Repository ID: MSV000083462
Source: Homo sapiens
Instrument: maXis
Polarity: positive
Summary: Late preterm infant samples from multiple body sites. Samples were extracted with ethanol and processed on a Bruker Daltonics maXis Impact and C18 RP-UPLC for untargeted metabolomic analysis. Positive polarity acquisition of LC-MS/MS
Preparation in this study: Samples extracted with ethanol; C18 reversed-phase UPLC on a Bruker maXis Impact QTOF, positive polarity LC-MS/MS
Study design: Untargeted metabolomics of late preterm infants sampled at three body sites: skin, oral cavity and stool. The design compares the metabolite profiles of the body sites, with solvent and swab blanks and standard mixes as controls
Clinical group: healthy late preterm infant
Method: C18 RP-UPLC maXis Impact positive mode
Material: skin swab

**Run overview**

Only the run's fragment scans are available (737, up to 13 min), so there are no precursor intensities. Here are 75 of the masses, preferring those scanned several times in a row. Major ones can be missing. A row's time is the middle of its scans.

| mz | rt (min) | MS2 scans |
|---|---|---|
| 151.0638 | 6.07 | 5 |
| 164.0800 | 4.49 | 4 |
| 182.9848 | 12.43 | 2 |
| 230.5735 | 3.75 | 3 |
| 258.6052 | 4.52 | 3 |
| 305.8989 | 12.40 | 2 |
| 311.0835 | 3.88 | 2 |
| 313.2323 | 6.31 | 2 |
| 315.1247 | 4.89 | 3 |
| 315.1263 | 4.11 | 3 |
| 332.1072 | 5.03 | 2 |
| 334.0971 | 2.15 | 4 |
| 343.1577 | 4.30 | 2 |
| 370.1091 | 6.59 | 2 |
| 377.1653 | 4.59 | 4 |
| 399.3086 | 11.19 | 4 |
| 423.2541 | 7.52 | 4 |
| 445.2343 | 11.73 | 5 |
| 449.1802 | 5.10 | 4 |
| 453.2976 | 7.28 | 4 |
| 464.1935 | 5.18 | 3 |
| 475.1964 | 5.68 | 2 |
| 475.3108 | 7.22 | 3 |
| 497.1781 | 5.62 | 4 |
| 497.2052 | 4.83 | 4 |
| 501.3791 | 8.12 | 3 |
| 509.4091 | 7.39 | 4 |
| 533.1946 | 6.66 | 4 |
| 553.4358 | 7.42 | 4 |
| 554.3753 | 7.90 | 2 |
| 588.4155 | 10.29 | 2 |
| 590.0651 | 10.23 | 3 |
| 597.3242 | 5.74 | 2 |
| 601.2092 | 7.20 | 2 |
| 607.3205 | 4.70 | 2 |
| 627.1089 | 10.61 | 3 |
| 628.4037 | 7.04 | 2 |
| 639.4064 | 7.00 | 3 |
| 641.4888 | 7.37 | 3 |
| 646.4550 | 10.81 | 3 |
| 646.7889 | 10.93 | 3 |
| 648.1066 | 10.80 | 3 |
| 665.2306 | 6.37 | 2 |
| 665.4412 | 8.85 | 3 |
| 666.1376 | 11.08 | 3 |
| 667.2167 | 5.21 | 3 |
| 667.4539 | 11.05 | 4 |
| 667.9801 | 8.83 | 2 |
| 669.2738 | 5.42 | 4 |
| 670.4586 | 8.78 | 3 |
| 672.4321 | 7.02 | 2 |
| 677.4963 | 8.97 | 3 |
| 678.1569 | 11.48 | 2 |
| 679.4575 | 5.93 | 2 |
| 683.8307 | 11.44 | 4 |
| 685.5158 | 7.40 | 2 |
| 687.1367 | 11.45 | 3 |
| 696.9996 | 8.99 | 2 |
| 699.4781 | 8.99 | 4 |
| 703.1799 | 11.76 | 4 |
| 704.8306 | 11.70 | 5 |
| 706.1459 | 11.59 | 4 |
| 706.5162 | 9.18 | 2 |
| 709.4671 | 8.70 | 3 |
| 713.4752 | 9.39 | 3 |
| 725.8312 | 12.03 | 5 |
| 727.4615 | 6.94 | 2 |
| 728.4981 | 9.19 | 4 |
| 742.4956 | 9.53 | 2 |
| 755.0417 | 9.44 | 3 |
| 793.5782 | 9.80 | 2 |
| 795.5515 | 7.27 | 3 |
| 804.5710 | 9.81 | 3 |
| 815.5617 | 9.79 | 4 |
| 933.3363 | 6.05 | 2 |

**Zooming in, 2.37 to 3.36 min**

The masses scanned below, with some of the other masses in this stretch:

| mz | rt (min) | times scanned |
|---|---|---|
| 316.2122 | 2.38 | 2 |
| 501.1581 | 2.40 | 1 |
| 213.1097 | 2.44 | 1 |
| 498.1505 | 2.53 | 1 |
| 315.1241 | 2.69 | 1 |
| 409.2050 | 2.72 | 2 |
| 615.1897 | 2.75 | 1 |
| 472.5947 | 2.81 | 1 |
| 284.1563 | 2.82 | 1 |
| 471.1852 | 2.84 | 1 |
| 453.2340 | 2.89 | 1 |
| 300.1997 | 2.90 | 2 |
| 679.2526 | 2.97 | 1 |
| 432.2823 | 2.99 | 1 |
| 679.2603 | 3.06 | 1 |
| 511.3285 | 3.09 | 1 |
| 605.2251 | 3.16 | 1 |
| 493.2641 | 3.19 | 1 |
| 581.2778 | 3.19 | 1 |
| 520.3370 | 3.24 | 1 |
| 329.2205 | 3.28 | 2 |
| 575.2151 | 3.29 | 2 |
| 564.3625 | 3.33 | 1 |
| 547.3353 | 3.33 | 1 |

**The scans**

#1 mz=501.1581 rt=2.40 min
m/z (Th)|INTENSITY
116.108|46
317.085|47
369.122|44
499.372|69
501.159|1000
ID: Ion formula probably C20H30NaO13+.

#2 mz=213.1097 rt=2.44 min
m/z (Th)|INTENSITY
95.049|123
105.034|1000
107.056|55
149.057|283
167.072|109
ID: Likely formula C11H16O4 ([M+H]+, ion C11H17O4+). A better scan would help confirm this.
Structure candidates for C11H16O4 [M+H]+, most likely first: 0.09 4-(3-hydroxypropyl)-2,6-dimethoxyphenol, COc1cc(CCCO)cc(OC)c1O | 0.03 2-[2-hydroxyethoxy(phenyl)methoxy]ethanol, OCCOC(OCCO)c1ccccc1 | 0.88 something else

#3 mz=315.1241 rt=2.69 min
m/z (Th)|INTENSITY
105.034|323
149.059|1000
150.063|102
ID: Fragments: 149.059 C9H9O2+, 105.034 C7H5O+. [M+H]+ of C18H18O5; probably Diethylene glycol dibenzoate, O=C(OCCOCCOC(=O)c1ccccc1)c1ccccc1 or a near isomer.
Structure candidates for C18H18O5 [M+H]+, most likely first: 0.48 Diethylene glycol dibenzoate, O=C(OCCOCCOC(=O)c1ccccc1)c1ccccc1 | 0.52 something else

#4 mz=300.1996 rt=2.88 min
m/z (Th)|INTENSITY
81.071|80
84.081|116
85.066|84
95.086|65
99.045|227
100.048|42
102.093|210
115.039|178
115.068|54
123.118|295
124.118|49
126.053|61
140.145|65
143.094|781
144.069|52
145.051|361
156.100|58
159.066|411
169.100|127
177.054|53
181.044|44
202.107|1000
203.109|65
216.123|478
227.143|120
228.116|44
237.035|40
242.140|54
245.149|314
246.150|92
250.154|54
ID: Ion formula probably C12H30NO7+. The call may need more than this one scan.

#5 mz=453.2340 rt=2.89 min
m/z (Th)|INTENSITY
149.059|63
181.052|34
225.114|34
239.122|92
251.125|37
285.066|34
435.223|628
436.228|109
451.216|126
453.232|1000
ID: Mass differences fit H2O to 435.223. Likely formula C19H34N4O7 ([M+Na]+, ion C19H34N4NaO7+). Another ion of the same compound would help confirm this.

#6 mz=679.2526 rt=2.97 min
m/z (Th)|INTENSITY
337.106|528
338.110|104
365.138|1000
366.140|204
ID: Candidate ion formulas, none certain: C40H39O10+, score 0.16. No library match.

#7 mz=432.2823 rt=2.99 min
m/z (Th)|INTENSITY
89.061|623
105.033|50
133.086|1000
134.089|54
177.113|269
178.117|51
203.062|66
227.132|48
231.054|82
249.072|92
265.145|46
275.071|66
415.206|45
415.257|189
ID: Mass differences fit NH3 to 415.257. [M+NH4]+ of C18H38O10, probably Nonaethylene glycol, OCCOCCOCCOCCOCCOCCOCCOCCOCCO. Likely class: Organooxygen compounds.
Structure candidates for C18H38O10 [M+NH4]+, most likely first: 0.85 Nonaethylene glycol, OCCOCCOCCOCCOCCOCCOCCOCCOCCO | 0.15 something else

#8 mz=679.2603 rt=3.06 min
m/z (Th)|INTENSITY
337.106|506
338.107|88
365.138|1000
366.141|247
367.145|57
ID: Candidate ion formulas, none certain: C33H43O15+, score 0.46. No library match.

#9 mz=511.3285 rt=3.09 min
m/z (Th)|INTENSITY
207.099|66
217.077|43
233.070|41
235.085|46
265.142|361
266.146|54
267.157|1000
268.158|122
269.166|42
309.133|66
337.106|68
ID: Ion formula C26H48NaO8+; adduct and structure open. A better scan would help confirm this.

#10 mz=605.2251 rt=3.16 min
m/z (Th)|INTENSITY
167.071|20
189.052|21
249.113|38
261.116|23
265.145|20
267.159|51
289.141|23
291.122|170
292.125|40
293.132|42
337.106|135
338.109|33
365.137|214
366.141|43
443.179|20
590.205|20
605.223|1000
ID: Assigned ions: 365.137 C20H22NaO5+, 337.106 C18H18NaO5+, 249.113 C14H17O4+, 189.052 C9H10NaO3+. [M+Na]+ of C28H38O13; probably Lyoniresinol 9'-glucoside, COc1cc(C2c3c(cc(OC)c(O)c3OC)CC(CO)C2COC2OC(CO)C(O)C(O)C2O)cc(OC)c1O or a near isomer.

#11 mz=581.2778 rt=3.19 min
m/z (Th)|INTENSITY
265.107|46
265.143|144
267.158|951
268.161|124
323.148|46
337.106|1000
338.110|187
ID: Ion formula probably C31H42NaO9+. A better scan would help confirm this.

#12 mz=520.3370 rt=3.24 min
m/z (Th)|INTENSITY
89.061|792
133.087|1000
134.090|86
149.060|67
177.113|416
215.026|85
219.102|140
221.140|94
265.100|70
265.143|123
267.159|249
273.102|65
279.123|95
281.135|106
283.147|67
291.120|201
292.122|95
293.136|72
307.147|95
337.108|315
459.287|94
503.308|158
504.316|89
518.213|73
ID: Mass differences fit NH3 to 503.308. [M+NH4]+ of C22H46O12, probably undecaethylene glycol, OCCOCCOCCOCCOCCOCCOCCOCCOCCOCCOCCO. Likely class: Organooxygen compounds.
Structure candidates for C22H46O12 [M+NH4]+, most likely first: 0.89 undecaethylene glycol, OCCOCCOCCOCCOCCOCCOCCOCCOCCOCCOCCO | 0.11 something else

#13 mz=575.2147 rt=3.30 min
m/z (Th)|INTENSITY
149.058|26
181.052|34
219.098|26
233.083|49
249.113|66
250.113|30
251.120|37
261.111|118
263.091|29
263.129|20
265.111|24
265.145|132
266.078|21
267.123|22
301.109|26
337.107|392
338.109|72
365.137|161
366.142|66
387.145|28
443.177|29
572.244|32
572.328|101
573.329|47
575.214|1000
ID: [M+Na]+ of C27H36O12; probably Lyoniside, COc1cc(C2c3c(cc(OC)c(O)c3OC)CC(CO)C2COC2OCC(O)C(O)C2O)cc(OC)c1O or a near isomer. A better scan would help confirm this.
Structure candidates for C27H36O12 [M+Na]+, most likely first: 0.21 Lyoniside, COc1cc(C2c3c(cc(OC)c(O)c3OC)CC(CO)C2COC2OCC(O)C(O)C2O)cc(OC)c1O | 0.04 COc1cc(C2c3c(cc(OC)c(OC4OCC(O)C(O)C4O)c3OC)CC(CO)C2CO)cc(OC)c1O | 0.75 something else

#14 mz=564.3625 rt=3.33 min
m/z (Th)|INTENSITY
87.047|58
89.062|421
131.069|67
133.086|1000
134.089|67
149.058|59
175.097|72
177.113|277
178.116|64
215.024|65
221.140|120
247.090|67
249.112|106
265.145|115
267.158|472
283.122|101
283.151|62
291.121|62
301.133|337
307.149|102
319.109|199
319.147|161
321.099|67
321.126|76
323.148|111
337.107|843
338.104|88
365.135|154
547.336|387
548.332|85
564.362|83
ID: Mass differences fit NH3 to 547.336. [M+NH4]+ of C24H50O13, probably dodecaethylene glycol, OCCOCCOCCOCCOCCOCCOCCOCCOCCOCCOCCOCCO. Likely class: Organooxygen compounds.
Structure candidates for C24H50O13 [M+NH4]+, most likely first: 0.82 dodecaethylene glycol, OCCOCCOCCOCCOCCOCCOCCOCCOCCOCCOCCOCCO | 0.18 something else

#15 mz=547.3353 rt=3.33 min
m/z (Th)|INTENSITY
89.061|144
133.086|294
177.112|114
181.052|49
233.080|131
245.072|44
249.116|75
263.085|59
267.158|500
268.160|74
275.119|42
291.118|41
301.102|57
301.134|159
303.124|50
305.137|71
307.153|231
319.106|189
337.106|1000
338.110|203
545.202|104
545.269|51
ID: Elutes with scan 14, and the two masses fit one molecule, C24H50O13, as [M+NH4]+ there and [M+H]+ here. So this ion is probably C24H51O13+.

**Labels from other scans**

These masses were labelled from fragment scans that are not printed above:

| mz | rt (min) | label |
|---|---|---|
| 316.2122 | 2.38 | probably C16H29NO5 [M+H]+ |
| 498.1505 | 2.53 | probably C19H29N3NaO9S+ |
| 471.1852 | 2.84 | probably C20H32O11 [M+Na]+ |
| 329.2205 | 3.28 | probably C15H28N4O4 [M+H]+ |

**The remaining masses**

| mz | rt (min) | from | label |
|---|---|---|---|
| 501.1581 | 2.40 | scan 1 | tentatively C20H30NaO13+ |
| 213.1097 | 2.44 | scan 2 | probably C11H16O4 [M+H]+ |
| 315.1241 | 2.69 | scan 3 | likely Diethylene glycol dibenzoate or an isomer, C18H18O5 [M+H]+, usually a lab contaminant |
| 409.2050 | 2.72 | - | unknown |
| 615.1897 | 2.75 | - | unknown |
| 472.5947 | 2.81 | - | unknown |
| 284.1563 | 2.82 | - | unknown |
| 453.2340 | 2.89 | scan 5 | probably C19H34N4O7 [M+Na]+ |
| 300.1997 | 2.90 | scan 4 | tentatively C12H30NO7+ |
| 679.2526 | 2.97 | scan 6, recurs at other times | unknown (perhaps background, or a peak's tail) |
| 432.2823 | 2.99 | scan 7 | likely Nonaethylene glycol, C18H38O10 [M+NH4]+, usually a lab contaminant |
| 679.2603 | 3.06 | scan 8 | unknown |
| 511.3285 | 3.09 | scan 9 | probably C26H48NaO8+ |
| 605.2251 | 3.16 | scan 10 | likely Lyoniresinol 9'-glucoside or an isomer, C28H38O13 [M+Na]+ |
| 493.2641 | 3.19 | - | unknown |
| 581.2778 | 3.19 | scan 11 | tentatively C31H42NaO9+ |
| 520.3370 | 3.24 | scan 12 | likely undecaethylene glycol, C22H46O12 [M+NH4]+, usually a lab contaminant |
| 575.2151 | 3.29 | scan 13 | likely Lyoniside or an isomer, C27H36O12 [M+Na]+ |
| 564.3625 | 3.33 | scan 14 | likely dodecaethylene glycol, C24H50O13 [M+NH4]+, usually a lab contaminant |
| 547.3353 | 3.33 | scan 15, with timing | probably [M+H]+ of the molecule that gives 564.3625 (likely dodecaethylene glycol), usually a lab contaminant |

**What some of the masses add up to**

- At 3.33 min, 2 masses probably come from one molecule, likely dodecaethylene glycol (C24H50O13), usually a lab contaminant: 564.3625 [M+NH4]+ and 547.3353 [M+H]+.